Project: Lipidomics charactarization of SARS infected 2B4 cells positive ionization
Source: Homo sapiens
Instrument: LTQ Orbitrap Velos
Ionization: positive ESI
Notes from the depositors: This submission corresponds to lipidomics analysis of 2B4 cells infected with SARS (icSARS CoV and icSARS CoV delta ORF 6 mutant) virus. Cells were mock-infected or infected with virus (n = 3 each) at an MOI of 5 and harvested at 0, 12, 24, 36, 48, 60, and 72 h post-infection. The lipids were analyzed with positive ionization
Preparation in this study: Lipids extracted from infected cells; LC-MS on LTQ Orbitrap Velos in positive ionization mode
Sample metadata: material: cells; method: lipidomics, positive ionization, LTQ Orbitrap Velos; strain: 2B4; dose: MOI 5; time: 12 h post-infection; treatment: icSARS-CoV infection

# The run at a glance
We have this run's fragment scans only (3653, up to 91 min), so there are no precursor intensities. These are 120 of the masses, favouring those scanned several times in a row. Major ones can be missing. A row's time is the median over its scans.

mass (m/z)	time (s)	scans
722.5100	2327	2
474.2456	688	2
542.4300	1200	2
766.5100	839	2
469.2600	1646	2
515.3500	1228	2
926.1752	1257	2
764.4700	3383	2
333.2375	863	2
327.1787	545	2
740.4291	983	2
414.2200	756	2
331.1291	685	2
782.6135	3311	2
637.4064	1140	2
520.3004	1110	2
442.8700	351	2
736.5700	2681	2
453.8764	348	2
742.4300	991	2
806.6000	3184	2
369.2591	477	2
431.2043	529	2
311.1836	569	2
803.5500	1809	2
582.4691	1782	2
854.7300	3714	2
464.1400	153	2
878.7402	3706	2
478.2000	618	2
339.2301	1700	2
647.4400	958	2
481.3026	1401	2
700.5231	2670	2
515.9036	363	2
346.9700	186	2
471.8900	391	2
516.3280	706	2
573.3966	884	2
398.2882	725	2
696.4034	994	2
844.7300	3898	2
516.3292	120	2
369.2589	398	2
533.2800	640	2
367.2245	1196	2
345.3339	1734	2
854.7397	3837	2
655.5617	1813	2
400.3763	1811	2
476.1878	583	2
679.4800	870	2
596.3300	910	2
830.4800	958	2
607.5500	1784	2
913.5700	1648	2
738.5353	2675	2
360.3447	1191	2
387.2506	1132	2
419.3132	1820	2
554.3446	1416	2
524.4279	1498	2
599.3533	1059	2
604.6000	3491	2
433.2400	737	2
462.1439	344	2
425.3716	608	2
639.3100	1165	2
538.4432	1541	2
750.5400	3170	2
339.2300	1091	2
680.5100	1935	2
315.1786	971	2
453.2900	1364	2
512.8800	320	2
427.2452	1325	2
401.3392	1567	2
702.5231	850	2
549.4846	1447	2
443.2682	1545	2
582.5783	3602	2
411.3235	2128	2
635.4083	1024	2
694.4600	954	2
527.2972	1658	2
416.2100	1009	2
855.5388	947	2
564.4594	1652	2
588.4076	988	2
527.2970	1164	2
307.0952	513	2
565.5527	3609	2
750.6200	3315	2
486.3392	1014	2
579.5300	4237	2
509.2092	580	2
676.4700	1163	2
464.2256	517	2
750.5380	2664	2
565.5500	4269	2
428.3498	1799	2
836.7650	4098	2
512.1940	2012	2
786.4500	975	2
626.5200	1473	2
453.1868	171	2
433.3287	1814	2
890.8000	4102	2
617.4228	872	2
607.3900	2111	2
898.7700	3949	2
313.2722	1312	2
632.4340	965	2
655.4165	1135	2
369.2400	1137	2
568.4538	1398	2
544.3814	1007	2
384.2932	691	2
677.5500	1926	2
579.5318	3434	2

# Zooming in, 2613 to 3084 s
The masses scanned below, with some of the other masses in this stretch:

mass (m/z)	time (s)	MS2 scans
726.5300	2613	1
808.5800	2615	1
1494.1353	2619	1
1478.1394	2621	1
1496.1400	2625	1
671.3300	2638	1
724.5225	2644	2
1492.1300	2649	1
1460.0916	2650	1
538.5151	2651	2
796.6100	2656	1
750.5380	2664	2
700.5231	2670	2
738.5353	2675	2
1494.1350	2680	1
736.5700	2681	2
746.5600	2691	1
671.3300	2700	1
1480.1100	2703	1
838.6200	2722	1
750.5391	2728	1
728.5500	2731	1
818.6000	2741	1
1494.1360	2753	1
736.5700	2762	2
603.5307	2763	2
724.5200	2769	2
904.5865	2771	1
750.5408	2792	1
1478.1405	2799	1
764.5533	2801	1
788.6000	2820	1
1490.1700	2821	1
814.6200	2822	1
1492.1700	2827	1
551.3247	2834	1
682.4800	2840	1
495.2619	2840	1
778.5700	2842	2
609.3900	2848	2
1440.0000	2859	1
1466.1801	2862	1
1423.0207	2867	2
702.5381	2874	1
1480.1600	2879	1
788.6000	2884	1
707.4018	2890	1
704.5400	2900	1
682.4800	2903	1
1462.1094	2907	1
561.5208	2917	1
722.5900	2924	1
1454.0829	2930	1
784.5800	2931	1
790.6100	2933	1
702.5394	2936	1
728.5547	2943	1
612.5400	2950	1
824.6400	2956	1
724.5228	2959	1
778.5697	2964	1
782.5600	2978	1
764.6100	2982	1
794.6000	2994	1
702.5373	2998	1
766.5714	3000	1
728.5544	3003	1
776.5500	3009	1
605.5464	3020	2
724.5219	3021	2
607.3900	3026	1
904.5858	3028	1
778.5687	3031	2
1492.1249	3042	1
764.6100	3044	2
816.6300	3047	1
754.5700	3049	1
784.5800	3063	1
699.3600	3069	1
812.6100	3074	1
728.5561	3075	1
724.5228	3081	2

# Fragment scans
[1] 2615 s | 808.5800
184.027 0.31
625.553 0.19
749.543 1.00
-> Ion formula probably C46H83NO8P+. (p = 0.66).
Assigned peaks:
749.543: C44H78O7P+
625.553: C42H73O3+
184.027: C8H9O3P+•

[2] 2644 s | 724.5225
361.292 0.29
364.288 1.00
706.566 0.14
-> Ion formula C41H75NO7P+; adduct and structure open. A better scan would help confirm this. (p = 0.92)

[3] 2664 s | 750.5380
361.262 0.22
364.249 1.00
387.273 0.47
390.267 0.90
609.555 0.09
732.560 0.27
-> Ion formula probably C43H77NO7P+. (p = 0.58).
Assigned peaks:
609.555: C42H73O2+

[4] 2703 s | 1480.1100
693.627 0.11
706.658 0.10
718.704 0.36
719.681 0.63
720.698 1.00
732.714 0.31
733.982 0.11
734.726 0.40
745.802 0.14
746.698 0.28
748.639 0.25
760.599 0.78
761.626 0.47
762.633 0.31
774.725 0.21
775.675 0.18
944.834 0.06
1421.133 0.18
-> Ion formula probably C82H161O17P2+. Some main peaks are unassigned, so the spectrum may be mixed.

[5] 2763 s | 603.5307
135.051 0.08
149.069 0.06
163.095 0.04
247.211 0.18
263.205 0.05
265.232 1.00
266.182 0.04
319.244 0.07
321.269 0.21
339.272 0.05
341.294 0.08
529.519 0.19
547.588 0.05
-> Ion formula probably C39H71O4+.

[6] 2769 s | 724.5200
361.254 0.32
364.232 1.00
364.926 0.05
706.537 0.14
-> Ion formula C41H75NO7P+; adduct and structure open. A better scan would help confirm this.

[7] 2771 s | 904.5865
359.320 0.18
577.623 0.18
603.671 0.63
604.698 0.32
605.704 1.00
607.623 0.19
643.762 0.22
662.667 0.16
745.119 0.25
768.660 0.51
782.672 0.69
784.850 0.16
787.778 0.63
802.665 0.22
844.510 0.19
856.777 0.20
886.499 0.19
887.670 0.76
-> Ion formula probably C47H87NO13P+. Some main peaks are unassigned, so the spectrum may be mixed.

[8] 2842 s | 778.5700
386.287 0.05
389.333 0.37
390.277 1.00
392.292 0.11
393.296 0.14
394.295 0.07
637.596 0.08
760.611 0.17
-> Ion formula C45H81NO7P+; adduct and structure open. (p = 0.94). Class: Glycerophospholipids. A better scan would help confirm this.
Assigned peaks:
393.296: C24H41O4+
392.292: C27H38NO+
390.277: C27H36NO+

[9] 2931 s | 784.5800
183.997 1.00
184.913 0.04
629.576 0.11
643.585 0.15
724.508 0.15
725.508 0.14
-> Ion formula C44H83NO8P+; adduct and structure open. A better scan would help confirm this. Some main peaks are unassigned, so the spectrum may be mixed.

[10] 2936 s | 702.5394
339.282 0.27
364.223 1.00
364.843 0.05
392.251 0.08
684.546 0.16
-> Ion formula probably C39H77NO7P+. (p = 0.81).
Assigned peaks:
364.223: C17H35NO5P+

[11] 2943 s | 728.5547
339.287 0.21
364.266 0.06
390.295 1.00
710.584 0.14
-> Ion formula probably C41H79NO7P+.

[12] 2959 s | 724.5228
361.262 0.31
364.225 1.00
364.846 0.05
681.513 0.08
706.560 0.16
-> Ion formula C41H75NO7P+; adduct and structure open. A better scan would help confirm this. (p = 0.96).
Assigned peaks:
364.225: C24H30NO2+

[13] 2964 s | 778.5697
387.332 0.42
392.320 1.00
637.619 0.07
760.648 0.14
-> Ion formula probably C45H81NO7P+. A better scan would help confirm this. (p = 0.75)

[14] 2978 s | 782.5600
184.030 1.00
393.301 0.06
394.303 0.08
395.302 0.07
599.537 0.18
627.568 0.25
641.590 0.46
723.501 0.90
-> A weak lead: PC 34:1, C42H82NO8P, [M+Na]+. A better scan would help confirm this. (p = 0.62)

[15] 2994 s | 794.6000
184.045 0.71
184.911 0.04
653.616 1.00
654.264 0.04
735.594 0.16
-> Ion formula probably C46H85NO7P+. A better scan would help confirm this.

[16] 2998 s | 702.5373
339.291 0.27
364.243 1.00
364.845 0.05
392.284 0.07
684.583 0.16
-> Ion formula probably C39H77NO7P+. A better scan would help confirm this.

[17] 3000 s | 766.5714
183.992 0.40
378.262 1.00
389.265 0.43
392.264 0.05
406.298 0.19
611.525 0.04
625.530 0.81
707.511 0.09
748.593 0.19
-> Ion formula probably C44H81NO7P+. A better scan would help confirm this. (p = 0.70).
Assigned peaks:
625.530: C38H74O4P+
389.265: C24H37O4+
378.262: C22H36NO4+
183.992: C7H5O4P+•

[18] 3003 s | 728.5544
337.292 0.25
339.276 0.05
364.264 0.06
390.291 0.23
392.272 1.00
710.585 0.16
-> Ion formula C41H79NO7P+; adduct and structure open. A better scan would help confirm this.

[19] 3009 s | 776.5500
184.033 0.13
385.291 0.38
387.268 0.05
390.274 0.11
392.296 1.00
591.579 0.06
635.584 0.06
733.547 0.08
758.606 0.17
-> Ion formula probably C45H79NO7P+. A better scan would help confirm this.

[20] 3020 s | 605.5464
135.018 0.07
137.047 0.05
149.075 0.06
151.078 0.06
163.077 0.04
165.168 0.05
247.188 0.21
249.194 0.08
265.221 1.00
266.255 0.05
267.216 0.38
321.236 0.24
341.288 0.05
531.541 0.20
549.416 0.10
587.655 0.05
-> Ion formula probably C39H73O4+. A better scan would help confirm this.

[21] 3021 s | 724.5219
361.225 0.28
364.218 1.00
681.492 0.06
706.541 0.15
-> Ion formula C41H75NO7P+; adduct and structure open. A better scan would help confirm this. (p = 0.98)

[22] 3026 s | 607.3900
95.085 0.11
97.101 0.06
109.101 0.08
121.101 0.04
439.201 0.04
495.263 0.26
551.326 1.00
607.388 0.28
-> Ion C38H56O4P+, likely [M+H]+ of C38H55O4P; structure open. (p = 0.80).
Ranked candidates for C38H55O4P [M+H]+:
0.15 CC(C)(C)c1ccc(OP(=O)(Oc2ccc(C(C)(C)C)cc2C(C)(C)C)Oc2ccc(C(C)(C)C)cc2C(C)(C)C)cc1 (in silico)
0.06 (2-tert-butylphenyl) bis(2,4-ditert-butylphenyl) phosphate, CC(C)(C)c1ccc(OP(=O)(Oc2ccccc2C(C)(C)C)Oc2ccc(C(C)(C)C)cc2C(C)(C)C)c(C(C)(C)C)c1
0.79 something else
Assigned peaks:
607.388: C38H56O4P+ precursor
551.326: C34H48O4P+
495.263: C30H40O4P+
439.201: C26H32O4P+
121.101: C9H13+
109.101: C8H13+
97.101: C7H13+
95.085: C7H11+

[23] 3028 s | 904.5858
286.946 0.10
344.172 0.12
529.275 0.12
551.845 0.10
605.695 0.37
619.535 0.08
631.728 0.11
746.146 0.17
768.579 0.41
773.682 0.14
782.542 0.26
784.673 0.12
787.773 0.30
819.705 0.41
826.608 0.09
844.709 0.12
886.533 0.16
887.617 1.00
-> Ion formula probably C47H87NO13P+. Some main peaks are unassigned, so the spectrum may be mixed.

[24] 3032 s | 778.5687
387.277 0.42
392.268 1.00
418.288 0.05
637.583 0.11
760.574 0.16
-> Ion formula probably C45H81NO7P+. A better scan would help confirm this. (p = 0.82)

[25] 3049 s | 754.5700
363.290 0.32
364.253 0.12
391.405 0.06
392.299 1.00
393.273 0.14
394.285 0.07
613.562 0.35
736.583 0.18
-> Ion formula probably C43H81NO7P+.

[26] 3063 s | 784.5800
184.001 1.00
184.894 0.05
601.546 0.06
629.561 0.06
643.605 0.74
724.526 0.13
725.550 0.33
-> Ion formula probably C44H83NO8P+. A better scan would help confirm this.

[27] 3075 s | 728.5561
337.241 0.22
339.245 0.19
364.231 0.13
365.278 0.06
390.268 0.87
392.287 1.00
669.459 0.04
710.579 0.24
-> Ion formula probably C41H79NO7P+. A better scan would help confirm this.

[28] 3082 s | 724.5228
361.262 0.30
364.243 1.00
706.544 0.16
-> Ion formula probably C41H75NO7P+. A better scan would help confirm this.

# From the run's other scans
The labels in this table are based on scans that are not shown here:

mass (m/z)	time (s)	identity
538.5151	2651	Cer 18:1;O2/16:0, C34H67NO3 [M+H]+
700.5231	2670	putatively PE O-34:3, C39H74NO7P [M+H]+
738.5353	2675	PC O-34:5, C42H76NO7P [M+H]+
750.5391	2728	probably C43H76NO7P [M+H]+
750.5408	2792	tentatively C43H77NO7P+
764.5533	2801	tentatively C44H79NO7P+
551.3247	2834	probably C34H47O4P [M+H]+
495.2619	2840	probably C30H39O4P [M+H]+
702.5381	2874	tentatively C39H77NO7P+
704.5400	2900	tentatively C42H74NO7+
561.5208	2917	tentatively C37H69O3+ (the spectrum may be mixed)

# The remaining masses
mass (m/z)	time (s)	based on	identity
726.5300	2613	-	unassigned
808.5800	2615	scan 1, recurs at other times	tentatively C46H83NO8P+ (perhaps background, or a peak's tail)
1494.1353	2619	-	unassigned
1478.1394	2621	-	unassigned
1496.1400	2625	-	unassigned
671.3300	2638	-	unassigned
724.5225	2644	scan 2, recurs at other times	probably C41H75NO7P+ (perhaps background, or a peak's tail)
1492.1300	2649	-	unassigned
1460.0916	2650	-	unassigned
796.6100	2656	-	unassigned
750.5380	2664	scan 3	tentatively C43H77NO7P+
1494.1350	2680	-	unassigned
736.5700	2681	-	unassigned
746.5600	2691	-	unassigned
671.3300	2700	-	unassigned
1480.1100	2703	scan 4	tentatively C82H161O17P2+ (the spectrum may be mixed)
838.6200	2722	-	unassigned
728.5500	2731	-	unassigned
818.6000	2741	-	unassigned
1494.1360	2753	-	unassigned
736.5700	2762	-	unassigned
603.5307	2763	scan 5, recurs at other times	tentatively C39H71O4+ (perhaps background, or a peak's tail)
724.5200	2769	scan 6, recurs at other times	probably C41H75NO7P+ (perhaps background, or a peak's tail)
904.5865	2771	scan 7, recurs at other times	tentatively C47H87NO13P+ (the spectrum may be mixed) (perhaps background, or a peak's tail)
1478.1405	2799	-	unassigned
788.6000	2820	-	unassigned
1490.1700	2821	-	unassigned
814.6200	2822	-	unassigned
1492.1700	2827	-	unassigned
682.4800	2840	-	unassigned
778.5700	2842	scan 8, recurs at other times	probably C45H81NO7P+ (perhaps background, or a peak's tail)
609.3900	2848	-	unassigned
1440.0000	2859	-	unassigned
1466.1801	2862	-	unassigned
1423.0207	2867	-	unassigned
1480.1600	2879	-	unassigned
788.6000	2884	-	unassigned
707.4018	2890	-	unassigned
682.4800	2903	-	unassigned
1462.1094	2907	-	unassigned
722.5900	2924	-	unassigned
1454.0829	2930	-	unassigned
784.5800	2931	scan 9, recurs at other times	probably C44H83NO8P+ (the spectrum may be mixed) (perhaps background, or a peak's tail)
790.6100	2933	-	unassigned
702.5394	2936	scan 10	tentatively C39H77NO7P+
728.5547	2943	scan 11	tentatively C41H79NO7P+
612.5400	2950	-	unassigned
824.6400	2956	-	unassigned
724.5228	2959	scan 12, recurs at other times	probably C41H75NO7P+ (perhaps background, or a peak's tail)
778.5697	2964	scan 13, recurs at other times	tentatively C45H81NO7P+ (perhaps background, or a peak's tail)
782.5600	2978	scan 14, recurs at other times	tentatively PC 34:1, C42H82NO8P [M+Na]+ (perhaps background, or a peak's tail)
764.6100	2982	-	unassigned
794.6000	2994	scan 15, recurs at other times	tentatively C46H85NO7P+ (perhaps background, or a peak's tail)
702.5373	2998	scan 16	tentatively C39H77NO7P+
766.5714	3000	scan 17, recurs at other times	tentatively C44H81NO7P+ (perhaps background, or a peak's tail)
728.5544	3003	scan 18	probably C41H79NO7P+
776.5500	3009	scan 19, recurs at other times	tentatively C45H79NO7P+ (perhaps background, or a peak's tail)
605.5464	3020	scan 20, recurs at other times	tentatively C39H73O4+ (perhaps background, or a peak's tail)
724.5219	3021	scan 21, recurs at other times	probably C41H75NO7P+ (perhaps background, or a peak's tail)
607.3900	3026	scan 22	probably C38H55O4P [M+H]+
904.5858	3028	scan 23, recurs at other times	tentatively C47H87NO13P+ (the spectrum may be mixed) (perhaps background, or a peak's tail)
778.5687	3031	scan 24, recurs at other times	tentatively C45H81NO7P+ (perhaps background, or a peak's tail)
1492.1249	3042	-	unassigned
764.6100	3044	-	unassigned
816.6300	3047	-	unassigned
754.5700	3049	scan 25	tentatively C43H81NO7P+
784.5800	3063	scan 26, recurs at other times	tentatively C44H83NO8P+ (perhaps background, or a peak's tail)
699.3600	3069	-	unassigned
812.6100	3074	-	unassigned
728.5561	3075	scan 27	tentatively C41H79NO7P+
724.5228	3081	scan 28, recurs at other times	tentatively C41H75NO7P+ (perhaps background, or a peak's tail)